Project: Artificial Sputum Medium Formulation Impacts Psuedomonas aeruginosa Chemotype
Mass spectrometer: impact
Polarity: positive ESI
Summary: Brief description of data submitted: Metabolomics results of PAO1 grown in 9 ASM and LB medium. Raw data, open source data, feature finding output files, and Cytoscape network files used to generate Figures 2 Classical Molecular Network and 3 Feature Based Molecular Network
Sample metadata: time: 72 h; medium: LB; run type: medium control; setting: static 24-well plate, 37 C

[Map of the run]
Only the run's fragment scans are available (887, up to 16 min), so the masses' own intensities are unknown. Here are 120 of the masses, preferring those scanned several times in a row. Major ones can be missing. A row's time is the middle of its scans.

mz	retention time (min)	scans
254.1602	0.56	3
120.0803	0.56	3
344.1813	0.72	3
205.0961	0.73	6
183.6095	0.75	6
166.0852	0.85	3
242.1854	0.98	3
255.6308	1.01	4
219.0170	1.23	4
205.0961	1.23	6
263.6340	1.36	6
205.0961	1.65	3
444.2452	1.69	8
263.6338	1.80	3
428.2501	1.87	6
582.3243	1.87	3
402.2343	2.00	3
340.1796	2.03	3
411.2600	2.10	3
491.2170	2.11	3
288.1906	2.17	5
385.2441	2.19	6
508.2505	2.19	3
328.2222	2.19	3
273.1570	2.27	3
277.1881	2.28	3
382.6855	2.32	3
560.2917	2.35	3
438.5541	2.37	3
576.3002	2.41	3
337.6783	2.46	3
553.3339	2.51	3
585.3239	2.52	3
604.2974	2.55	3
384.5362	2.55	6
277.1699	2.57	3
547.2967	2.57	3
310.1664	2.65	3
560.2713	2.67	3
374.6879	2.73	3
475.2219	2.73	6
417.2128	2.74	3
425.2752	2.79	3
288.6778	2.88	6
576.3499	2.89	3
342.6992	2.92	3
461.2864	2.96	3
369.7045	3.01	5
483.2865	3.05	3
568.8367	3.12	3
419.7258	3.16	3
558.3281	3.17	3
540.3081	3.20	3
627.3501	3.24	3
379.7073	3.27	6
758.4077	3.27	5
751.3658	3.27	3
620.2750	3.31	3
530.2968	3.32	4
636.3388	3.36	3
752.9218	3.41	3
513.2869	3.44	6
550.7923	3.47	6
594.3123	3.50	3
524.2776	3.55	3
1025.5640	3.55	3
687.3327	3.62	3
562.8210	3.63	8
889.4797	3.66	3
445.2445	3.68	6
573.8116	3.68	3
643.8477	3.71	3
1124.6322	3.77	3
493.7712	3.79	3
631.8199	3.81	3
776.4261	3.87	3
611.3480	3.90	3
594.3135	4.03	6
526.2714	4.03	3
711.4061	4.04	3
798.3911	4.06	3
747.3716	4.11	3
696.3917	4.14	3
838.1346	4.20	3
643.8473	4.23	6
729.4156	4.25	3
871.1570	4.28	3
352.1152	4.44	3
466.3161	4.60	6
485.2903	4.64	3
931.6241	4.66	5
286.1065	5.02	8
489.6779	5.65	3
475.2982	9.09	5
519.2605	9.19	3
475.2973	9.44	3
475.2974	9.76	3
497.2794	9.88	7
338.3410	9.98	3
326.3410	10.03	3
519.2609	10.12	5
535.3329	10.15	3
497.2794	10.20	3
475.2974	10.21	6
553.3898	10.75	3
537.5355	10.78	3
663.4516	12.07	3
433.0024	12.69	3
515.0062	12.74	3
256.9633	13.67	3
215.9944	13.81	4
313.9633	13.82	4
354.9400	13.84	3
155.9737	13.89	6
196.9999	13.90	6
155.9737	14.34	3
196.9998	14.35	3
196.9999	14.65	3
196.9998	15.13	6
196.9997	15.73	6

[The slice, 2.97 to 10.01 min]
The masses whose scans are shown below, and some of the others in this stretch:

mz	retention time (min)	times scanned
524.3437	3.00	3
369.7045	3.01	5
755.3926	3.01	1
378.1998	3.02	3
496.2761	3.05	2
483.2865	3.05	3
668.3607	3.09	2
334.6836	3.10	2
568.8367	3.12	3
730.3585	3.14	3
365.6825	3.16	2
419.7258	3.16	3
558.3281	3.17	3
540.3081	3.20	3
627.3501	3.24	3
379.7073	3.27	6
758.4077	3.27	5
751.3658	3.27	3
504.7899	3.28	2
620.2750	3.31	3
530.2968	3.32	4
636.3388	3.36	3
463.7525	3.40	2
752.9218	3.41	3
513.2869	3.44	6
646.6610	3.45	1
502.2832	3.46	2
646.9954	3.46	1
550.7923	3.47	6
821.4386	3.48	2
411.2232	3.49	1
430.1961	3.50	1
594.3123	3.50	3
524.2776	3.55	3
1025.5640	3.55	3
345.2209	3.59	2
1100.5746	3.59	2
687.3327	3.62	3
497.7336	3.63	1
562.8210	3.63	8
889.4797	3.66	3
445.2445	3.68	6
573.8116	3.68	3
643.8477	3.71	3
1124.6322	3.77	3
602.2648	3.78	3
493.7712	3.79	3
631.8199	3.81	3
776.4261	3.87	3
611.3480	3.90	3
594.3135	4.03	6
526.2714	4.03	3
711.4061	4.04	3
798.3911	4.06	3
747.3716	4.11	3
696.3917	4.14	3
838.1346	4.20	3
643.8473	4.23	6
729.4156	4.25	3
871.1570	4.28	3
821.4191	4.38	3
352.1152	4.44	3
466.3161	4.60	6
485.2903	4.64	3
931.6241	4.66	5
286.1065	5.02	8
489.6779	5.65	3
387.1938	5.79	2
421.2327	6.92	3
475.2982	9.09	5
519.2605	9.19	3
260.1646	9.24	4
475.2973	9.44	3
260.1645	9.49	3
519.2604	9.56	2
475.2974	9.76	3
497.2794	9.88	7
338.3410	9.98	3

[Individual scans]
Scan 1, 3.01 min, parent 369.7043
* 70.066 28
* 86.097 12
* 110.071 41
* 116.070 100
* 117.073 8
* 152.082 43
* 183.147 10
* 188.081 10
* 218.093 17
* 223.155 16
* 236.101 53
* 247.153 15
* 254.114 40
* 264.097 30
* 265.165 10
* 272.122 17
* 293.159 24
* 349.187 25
Small ions: 116.070 C5H10NO2+, 86.097 C5H12N+, 70.066 C4H8N+. Commonly read as 70.066 (proline immonium), though other structures fit. Formula: undetermined. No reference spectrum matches.

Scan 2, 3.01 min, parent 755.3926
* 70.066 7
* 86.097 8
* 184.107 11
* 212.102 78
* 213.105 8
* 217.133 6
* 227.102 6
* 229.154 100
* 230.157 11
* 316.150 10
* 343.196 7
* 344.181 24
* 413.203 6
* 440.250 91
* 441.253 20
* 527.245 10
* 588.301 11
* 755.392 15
Ion C33H55N8O12+, likely [M+H]+ of C33H54N8O12; structure open. Estimated probability 0.78.
Peak formulas, by exact mass: 70.066 C4H8N+; 86.097 C5H12N+; 184.107 C8H14N3O2+; 212.102 C9H14N3O3+; 217.133 C13H17N2O+; 229.154 C11H21N2O3+; 755.392 C33H55N8O12+ (precursor)

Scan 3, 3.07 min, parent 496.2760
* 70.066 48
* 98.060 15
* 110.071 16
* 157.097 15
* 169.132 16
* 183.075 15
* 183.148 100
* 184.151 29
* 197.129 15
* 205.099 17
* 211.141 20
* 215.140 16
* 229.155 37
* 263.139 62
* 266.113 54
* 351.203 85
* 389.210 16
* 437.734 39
Ion C23H38N5O7+, likely [M+H]+ of C23H37N5O7; structure open. Estimated probability 0.76.
Peak formulas, by exact mass: 70.066 C4H8N+; 98.060 C5H8NO+; 110.071 C5H8N3+; 157.097 C7H13N2O2+; 183.075 C8H11N2O3+; 183.148 C10H19N2O+; 197.129 C10H17N2O2+; 215.140 C10H19N2O3+; 229.155 C11H21N2O3+; 263.139 C14H19N2O3+; 266.113 C12H16N3O4+
Candidates for C23H37N5O7 [M+H]+, with the chance of each: 0.09 CCC(C)C(NC(=O)C1CCCN1C(=O)CNC(=O)C1CCC(=O)N1)C(=O)NC(C(=O)O)C(C)C (in silico); 0.03 CC(C)CC(NC(=O)C1CCCN1C(=O)CNC(=O)C1CCC(=O)N1)C(=O)NC(C(=O)O)C(C)C (in silico); 0.88 other

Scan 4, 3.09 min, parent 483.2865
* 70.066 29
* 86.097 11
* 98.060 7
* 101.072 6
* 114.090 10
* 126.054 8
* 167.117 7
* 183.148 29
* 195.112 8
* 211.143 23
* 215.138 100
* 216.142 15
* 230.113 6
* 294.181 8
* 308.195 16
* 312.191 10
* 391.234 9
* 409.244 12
Small ions: 101.072 C4H9N2O+, 86.097 C5H12N+, 70.066 C4H8N+. Commonly read as 70.066 (proline immonium), though other structures fit. Formula: undetermined. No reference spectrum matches.

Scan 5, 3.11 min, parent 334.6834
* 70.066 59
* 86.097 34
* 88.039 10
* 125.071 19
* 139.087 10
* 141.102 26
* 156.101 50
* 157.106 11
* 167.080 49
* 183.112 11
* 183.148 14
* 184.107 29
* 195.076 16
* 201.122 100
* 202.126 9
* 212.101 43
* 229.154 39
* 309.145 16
Small ions: 88.039 C3H6NO2+, 86.097 C5H12N+, 70.066 C4H8N+. Commonly read as 86.097 (leucine or isoleucine immonium), 70.066 (proline immonium), though other structures fit. Formula: undetermined. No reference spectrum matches.

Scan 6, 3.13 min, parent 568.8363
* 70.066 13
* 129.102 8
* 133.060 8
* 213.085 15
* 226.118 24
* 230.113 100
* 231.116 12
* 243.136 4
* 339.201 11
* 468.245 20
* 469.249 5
Small ions: 129.102 C6H13N2O+, 70.066 C4H8N+. Formula: undetermined. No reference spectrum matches.

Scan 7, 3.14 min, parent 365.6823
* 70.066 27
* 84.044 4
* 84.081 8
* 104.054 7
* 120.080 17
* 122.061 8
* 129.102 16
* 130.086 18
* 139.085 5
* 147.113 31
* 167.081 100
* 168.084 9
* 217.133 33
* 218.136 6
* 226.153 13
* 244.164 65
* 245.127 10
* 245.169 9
Small ions: 122.061 C7H8NO+, 84.081 C5H10N+, 70.066 C4H8N+. Commonly read as 70.066 (proline immonium), though other structures fit. Formula: undetermined. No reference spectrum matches.

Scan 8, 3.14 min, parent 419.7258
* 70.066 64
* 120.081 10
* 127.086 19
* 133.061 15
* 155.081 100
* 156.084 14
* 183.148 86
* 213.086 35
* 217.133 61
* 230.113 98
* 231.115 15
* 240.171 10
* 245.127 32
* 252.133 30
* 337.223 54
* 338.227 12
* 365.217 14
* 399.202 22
Small ions: 120.081 C8H10N+. Formula: undetermined. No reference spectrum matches.

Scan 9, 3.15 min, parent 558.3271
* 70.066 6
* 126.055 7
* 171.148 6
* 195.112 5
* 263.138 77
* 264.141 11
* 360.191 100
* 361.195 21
[M+H]+ of C29H43N5O6; probably CC(C)C(N)C(=O)NC(C(=O)N1CCCC1C(=O)N1CCCC1C(=O)NC(Cc1ccccc1)C(=O)O)C(C)C or a near isomer. Estimated probability 0.79. Class: Polypeptides.
Peak formulas, by exact mass: 70.066 C4H8N+; 126.055 C6H8NO2+; 171.148 C9H19N2O+; 195.112 C10H15N2O2+; 263.138 C14H19N2O3+; 360.191 C19H26N3O4+

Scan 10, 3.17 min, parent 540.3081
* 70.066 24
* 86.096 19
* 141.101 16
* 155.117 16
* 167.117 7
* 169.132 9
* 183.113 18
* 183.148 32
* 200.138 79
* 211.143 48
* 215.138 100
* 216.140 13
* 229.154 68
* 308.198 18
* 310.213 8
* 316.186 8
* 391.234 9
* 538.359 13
Small ions: 86.096 C5H12N+, 70.066 C4H8N+. Commonly read as 86.096 (leucine or isoleucine immonium), 70.066 (proline immonium), though other structures fit. Formula: undetermined. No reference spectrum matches.

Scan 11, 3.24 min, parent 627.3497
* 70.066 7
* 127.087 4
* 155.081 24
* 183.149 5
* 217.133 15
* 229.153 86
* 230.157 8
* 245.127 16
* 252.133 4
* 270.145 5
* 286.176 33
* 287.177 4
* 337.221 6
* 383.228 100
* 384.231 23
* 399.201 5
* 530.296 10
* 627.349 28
[M+H]+ of C32H46N6O7; probably Isoleucine, L-prolyl-phenylalanyl-prolylglycyl-prolyl-, CCC(C)C(NC(=O)C1CCCN1C(=O)CNC(=O)C1CCCN1C(=O)C(Cc1ccccc1)NC(=O)C1CCCN1)C(=O)O or a near isomer. Estimated probability 0.71. Class: Polypeptides.
Peak formulas, by exact mass: 127.087 C6H11N2O+; 155.081 C7H11N2O2+; 183.149 C10H19N2O+; 217.133 C13H17N2O+; 229.153 C11H21N2O3+; 245.127 C14H17N2O2+; 252.133 C12H18N3O3+; 270.145 C12H20N3O4+; 286.176 C13H24N3O4+; 383.228 C18H31N4O5+; 399.201 C21H27N4O4+; 530.296 C27H40N5O6+; 627.349 C32H47N6O7+ (precursor)

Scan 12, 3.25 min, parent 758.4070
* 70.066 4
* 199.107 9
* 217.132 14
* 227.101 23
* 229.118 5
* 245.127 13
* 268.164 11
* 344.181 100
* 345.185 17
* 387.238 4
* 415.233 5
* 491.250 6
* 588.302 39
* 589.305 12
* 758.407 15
Ion C37H56N7O10+, likely [M+H]+ of C37H55N7O10; structure open. Estimated probability 0.88. Class: Carboxylic acids and derivatives.
Peak formulas, by exact mass: 70.066 C4H8N+; 199.107 C9H15N2O3+; 217.132 C13H17N2O+; 245.127 C14H17N2O2+; 268.164 C13H22N3O3+; 758.407 C37H56N7O10+ (precursor)
Candidates for C37H55N7O10 [M+H]+, with the chance of each: 0.22 CC(NC(=O)C(N)C(C)C)C(=O)N1CCCC1C(=O)NC(Cc1ccccc1)C(=O)N1CCCC1C(=O)NC(CCC(=O)O)C(=O)NC(C(=O)O)C(C)C (in silico); 0.78 other

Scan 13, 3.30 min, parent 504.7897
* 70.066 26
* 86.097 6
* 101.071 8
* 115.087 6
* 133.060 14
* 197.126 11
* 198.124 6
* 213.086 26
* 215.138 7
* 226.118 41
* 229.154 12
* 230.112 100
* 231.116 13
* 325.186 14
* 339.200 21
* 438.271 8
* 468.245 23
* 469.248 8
Small ions: 115.087 C5H11N2O+, 101.071 C4H9N2O+, 86.097 C5H12N+, 70.066 C4H8N+. Commonly read as 70.066 (proline immonium), though other structures fit. Formula: undetermined. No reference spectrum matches.

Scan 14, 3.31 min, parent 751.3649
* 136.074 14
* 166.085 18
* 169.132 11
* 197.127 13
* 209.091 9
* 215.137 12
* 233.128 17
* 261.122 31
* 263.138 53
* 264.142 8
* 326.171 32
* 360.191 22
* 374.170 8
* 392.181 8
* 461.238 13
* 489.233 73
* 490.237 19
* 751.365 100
[M+H]+ of C38H50N6O10; probably CC(C)C(NC(=O)C1CCCN1C(=O)C(N)Cc1ccc(O)cc1)C(=O)NC(CCC(=O)O)C(=O)N1CCCC1C(=O)NC(Cc1ccccc1)C(=O)O or a near isomer. Estimated probability 0.77. Class: Carboxylic acids and derivatives.
Peak formulas, by exact mass: 136.074 C8H10NO+; 166.085 C9H12NO2+; 169.132 C9H17N2O+; 197.127 C10H17N2O2+; 209.091 C10H13N2O3+; 215.137 C10H19N2O3+; 233.128 C13H17N2O2+; 261.122 C14H17N2O3+; 263.138 C14H19N2O3+; 326.171 C15H24N3O5+; 360.191 C19H26N3O4+; 374.170 C19H24N3O5+; 751.365 C38H51N6O10+ (precursor)

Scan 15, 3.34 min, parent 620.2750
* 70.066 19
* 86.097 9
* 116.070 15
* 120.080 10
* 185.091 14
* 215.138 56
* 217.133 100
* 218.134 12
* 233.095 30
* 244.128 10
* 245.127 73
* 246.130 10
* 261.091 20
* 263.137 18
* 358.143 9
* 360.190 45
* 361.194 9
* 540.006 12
Ion C29H42N5O8S+, likely [M+H]+ of C29H41N5O8S; structure open. Estimated probability 0.81.
Peak formulas, by exact mass: 86.097 C5H12N+; 116.070 C5H10NO2+; 120.080 C8H10N+; 185.091 C8H13N2O3+; 215.138 C10H19N2O3+; 217.133 C13H17N2O+; 244.128 C10H18N3O4+; 245.127 C14H17N2O2+; 263.137 C14H19N2O3+

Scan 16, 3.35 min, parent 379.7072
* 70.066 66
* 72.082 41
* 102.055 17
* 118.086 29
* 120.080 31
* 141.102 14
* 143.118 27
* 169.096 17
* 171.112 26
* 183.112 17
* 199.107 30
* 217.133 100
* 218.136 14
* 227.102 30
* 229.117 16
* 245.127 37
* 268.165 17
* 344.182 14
Small ions: 120.080 C8H10N+, 118.086 C5H12NO2+, 102.055 C4H8NO2+, 72.082 C4H10N+, 70.066 C4H8N+. Commonly read as 120.080 (phenylalanine immonium), 70.066 (proline immonium), though other structures fit. Formula: undetermined. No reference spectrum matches.

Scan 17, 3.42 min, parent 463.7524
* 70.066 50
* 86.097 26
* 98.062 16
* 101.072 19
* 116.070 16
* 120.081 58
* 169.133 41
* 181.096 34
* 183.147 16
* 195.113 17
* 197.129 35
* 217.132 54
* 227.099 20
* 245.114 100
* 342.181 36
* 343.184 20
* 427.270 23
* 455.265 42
Small ions: 120.081 C8H10N+, 116.070 C5H10NO2+, 101.072 C4H9N2O+, 86.097 C5H12N+, 70.066 C4H8N+. Commonly read as 120.081 (phenylalanine immonium), 86.097 (leucine or isoleucine immonium), 70.066 (proline immonium), though other structures fit. Formula: undetermined. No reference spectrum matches.

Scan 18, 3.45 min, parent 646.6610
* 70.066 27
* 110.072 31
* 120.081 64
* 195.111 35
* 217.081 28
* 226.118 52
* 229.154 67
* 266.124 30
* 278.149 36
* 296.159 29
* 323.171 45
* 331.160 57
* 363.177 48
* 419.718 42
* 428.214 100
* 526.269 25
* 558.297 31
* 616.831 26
Small ions: 120.081 C8H10N+, 70.066 C4H8N+. Commonly read as 120.081 (phenylalanine immonium), 70.066 (proline immonium), though other structures fit. Formula: undetermined. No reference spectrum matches.

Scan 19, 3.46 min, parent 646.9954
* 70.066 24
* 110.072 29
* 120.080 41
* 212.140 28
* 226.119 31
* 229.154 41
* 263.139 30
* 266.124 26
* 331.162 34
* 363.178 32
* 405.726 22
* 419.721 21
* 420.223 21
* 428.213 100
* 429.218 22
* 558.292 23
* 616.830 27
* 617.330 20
Small ions: 120.080 C8H10N+, 70.066 C4H8N+. Commonly read as 120.080 (phenylalanine immonium), 70.066 (proline immonium), though other structures fit. Formula: undetermined. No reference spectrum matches.

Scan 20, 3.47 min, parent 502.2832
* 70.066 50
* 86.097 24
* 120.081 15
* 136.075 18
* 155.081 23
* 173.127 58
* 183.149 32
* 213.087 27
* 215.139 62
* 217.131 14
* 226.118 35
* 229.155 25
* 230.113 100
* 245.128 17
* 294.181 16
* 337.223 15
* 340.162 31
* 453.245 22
Small ions: 120.081 C8H10N+, 70.066 C4H8N+. Commonly read as 120.081 (phenylalanine immonium), 70.066 (proline immonium), though other structures fit. Formula: undetermined. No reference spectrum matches.

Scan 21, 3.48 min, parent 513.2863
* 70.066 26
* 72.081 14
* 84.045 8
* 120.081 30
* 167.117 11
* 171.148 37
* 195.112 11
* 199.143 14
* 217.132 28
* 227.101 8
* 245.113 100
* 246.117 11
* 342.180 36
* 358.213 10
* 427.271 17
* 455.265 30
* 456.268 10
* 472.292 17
Small ions: 120.081 C8H10N+, 84.045 C4H6NO+, 72.081 C4H10N+, 70.066 C4H8N+. Commonly read as 120.081 (phenylalanine immonium), 70.066 (proline immonium), though other structures fit. Formula: undetermined. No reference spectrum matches.

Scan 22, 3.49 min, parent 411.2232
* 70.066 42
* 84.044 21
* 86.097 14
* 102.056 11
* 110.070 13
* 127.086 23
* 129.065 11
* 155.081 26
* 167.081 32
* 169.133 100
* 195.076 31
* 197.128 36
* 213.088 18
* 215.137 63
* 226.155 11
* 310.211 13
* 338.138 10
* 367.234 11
Mass differences fit CO2 to 367.234. Small ions: 102.056 C4H8NO2+, 86.097 C5H12N+, 84.044 C4H6NO+, 70.066 C4H8N+. Commonly read as 84.044 (glutamate or glutamine fragment), 70.066 (proline immonium), though other structures fit. Ranked ion formulas (unconfirmed): C19H31N4O6+, score 0.10. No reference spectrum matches.

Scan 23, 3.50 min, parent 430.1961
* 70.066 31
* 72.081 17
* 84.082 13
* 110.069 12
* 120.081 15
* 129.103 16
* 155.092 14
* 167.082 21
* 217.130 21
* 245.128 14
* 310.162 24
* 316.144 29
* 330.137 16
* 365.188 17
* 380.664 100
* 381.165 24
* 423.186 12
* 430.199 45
Small ions: 129.103 C6H13N2O+, 120.081 C8H10N+, 72.081 C4H10N+, 70.066 C4H8N+. Commonly read as 70.066 (proline immonium), though other structures fit. Formula: undetermined. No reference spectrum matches.

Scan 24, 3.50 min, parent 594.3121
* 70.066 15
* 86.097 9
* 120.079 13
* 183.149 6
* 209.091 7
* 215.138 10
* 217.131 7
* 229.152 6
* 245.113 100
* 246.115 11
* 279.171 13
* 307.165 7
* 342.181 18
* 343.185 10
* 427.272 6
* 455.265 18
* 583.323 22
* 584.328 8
Small ions: 86.097 C5H12N+, 70.066 C4H8N+. Commonly read as 70.066 (proline immonium), though other structures fit. Formula: undetermined. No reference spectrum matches.

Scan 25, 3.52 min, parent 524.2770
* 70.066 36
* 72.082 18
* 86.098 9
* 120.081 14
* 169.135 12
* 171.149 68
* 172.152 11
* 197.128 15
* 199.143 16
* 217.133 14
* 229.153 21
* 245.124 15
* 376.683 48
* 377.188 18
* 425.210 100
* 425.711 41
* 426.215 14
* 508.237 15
Small ions: 120.081 C8H10N+, 72.082 C4H10N+, 70.066 C4H8N+. Commonly read as 70.066 (proline immonium), though other structures fit. Formula: undetermined. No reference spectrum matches.

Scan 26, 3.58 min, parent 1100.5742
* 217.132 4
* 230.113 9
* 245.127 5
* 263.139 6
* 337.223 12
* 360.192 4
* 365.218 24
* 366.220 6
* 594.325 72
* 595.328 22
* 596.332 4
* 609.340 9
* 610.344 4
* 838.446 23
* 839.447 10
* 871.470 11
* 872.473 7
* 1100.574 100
Composition C55H78N11O13+; not identified further. Estimated probability 0.98. Class: Carboxylic acids and derivatives.
Peak formulas, by exact mass: 217.132 C13H17N2O+; 245.127 C14H17N2O2+; 263.139 C14H19N2O3+; 1100.574 C55H78N11O13+ (precursor)

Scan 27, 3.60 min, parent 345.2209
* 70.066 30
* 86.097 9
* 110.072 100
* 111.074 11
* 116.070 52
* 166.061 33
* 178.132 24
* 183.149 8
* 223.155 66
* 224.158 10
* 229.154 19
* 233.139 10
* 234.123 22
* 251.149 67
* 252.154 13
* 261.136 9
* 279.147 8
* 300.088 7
Small ions: 116.070 C5H10NO2+, 86.097 C5H12N+. Formula: undetermined. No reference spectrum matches.

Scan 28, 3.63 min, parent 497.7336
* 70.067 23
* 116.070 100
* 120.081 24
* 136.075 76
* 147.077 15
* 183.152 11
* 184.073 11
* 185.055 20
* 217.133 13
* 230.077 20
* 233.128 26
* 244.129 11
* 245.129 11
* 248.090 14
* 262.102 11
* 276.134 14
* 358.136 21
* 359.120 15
Small ions: 120.081 C8H10N+, 116.070 C5H10NO2+. Commonly read as 120.081 (phenylalanine immonium), though other structures fit. Formula: undetermined. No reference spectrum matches.

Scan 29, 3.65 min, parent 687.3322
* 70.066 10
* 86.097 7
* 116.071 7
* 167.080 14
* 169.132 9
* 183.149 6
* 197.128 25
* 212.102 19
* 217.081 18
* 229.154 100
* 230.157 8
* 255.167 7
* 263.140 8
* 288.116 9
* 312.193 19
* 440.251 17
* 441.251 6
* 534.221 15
Small ions: 116.071 C5H10NO2+, 86.097 C5H12N+, 70.066 C4H8N+. Formula: undetermined. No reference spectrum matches.

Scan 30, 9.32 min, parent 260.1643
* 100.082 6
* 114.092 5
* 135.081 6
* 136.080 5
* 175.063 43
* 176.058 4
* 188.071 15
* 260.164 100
Ion C16H22NO2+, likely [M+H]+ of C16H21NO2; structure open. Estimated probability 0.96. Class: Quinolines and derivatives.
Peak formulas, by exact mass: 114.092 C6H12NO+; 135.081 C9H11O+; 188.071 C11H10NO2+; 260.164 C16H22NO2+ (precursor)
Candidates for C16H21NO2 [M+H]+, with the chance of each: 0.23 2-heptyl-3-hydroxy-4(1H)-Quinolone, CCCCCCCc1nc2ccccc2c(O)c1O; 0.06 2-heptan-2-yl-3-hydroxy-1H-quinolin-4-one, CCCCCC(C)c1[nH]c2ccccc2c(=O)c1O; 0.71 other

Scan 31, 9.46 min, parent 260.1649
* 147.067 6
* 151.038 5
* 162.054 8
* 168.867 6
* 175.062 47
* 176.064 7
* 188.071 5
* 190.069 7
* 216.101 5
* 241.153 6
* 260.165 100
Ion C16H22NO2+, likely [M+H]+ of C16H21NO2; structure open. Estimated probability 0.93. Class: Quinolines and derivatives.
Peak formulas, by exact mass: 162.054 C9H8NO2+; 188.071 C11H10NO2+; 216.101 C13H14NO2+; 260.165 C16H22NO2+ (precursor)
Candidates for C16H21NO2 [M+H]+, with the chance of each: 0.41 2-heptyl-3-hydroxy-4(1H)-Quinolone, CCCCCCCc1nc2ccccc2c(O)c1O; 0.04 2-heptan-2-yl-3-hydroxy-1H-quinolin-4-one, CCCCCC(C)c1[nH]c2ccccc2c(=O)c1O; 0.55 other

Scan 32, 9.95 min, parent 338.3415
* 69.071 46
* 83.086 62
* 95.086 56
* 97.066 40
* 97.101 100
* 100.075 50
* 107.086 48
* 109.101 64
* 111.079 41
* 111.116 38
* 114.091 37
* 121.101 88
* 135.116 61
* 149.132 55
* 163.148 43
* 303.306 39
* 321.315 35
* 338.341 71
Level 3: C22H43NO | [M+H]+ | FA 22:1 amide or isomer. Compound class: fatty acid amide.
Peak formulas, by exact mass: 69.071 C5H9+; 83.086 C6H11+; 95.086 C7H11+; 97.066 C6H9O+; 97.101 C7H13+; 100.075 C5H10NO+; 107.086 C8H11+; 109.101 C8H13+; 111.079 C7H11O+; 111.116 C8H15+; 114.091 C6H12NO+; 121.101 C9H13+; 135.116 C10H15+; 149.132 C11H17+; 163.148 C12H19+; 321.315 C22H41O+; 338.341 C22H44NO+ (precursor)

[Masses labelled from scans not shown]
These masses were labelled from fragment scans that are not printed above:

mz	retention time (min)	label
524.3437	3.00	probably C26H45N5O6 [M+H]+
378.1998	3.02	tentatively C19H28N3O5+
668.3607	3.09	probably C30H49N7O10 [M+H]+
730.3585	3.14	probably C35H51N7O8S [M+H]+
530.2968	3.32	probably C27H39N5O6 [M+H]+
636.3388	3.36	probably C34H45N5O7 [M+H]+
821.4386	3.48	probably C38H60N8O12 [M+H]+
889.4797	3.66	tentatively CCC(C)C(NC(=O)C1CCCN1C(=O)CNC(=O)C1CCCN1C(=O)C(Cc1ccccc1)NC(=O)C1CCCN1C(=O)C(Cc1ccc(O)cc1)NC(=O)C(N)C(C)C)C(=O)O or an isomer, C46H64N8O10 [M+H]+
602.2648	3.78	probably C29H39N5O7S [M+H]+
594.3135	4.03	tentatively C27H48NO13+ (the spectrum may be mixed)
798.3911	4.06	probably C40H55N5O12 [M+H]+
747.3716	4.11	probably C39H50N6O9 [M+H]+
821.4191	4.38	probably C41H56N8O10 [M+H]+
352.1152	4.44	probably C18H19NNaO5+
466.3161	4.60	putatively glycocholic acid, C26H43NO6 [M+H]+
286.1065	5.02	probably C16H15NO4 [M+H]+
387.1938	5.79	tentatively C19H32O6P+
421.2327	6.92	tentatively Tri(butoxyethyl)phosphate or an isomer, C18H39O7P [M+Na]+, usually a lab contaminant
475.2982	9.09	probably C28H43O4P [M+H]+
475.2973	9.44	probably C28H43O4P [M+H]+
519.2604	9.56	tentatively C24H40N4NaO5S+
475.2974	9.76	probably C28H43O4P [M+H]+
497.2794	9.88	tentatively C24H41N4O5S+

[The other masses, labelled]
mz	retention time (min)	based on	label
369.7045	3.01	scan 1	unlabelled
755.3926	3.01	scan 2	probably C33H54N8O12 [M+H]+
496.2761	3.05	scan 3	probably C23H37N5O7 [M+H]+
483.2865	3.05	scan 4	unlabelled
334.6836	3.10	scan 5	unlabelled
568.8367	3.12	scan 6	unlabelled
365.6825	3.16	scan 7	unlabelled
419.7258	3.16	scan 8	unlabelled
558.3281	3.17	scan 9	likely CC(C)C(N)C(=O)NC(C(=O)N1CCCC1C(=O)N1CCCC1C(=O)NC(Cc1ccccc1)C(=O)O)C(C)C or an isomer, C29H43N5O6 [M+H]+
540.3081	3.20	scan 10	unlabelled
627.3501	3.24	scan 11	likely Isoleucine, L-prolyl-phenylalanyl-prolylglycyl-prolyl- or an isomer, C32H46N6O7 [M+H]+
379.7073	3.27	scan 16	unlabelled
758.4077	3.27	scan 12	probably C37H55N7O10 [M+H]+
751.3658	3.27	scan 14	likely CC(C)C(NC(=O)C1CCCN1C(=O)C(N)Cc1ccc(O)cc1)C(=O)NC(CCC(=O)O)C(=O)N1CCCC1C(=O)NC(Cc1ccccc1)C(=O)O or an isomer, C38H50N6O10 [M+H]+
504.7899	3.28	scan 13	unlabelled
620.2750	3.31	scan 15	probably C29H41N5O8S [M+H]+
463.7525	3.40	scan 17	unlabelled
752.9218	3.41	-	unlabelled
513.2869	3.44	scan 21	unlabelled
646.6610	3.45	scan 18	unlabelled
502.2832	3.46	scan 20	unlabelled
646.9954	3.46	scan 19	unlabelled
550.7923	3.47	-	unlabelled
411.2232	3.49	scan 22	unlabelled
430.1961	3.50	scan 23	unlabelled
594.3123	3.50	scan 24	unlabelled
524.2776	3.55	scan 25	unlabelled
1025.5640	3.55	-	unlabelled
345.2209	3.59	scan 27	unlabelled
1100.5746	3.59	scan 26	C55H78N11O13+
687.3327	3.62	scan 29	unlabelled
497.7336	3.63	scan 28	unlabelled
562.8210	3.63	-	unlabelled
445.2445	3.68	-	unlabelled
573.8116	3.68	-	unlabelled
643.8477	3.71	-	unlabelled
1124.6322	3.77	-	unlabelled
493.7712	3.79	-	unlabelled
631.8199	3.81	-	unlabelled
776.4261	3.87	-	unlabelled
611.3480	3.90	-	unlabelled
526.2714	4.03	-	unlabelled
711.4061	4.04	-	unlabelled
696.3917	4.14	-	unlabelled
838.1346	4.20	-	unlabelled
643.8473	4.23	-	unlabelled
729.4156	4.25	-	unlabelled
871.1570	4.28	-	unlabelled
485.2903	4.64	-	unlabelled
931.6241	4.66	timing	probably [2M+H]+ of the molecule that gives 466.3161 (putatively glycocholic acid)
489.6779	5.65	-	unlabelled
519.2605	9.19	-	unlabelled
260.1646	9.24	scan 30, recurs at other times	probably C16H21NO2 [M+H]+ (perhaps background, or a peak's tail)
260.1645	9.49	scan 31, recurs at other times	probably C16H21NO2 [M+H]+ (perhaps background, or a peak's tail)
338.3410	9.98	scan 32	tentatively FA 22:1 amide or an isomer, C22H43NO [M+H]+, usually a lab contaminant

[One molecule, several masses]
- At 4.60 min, 2 masses probably come from one molecule, putatively glycocholic acid (C26H43NO6): 466.3161 [M+H]+ and 931.6241 [2M+H]+.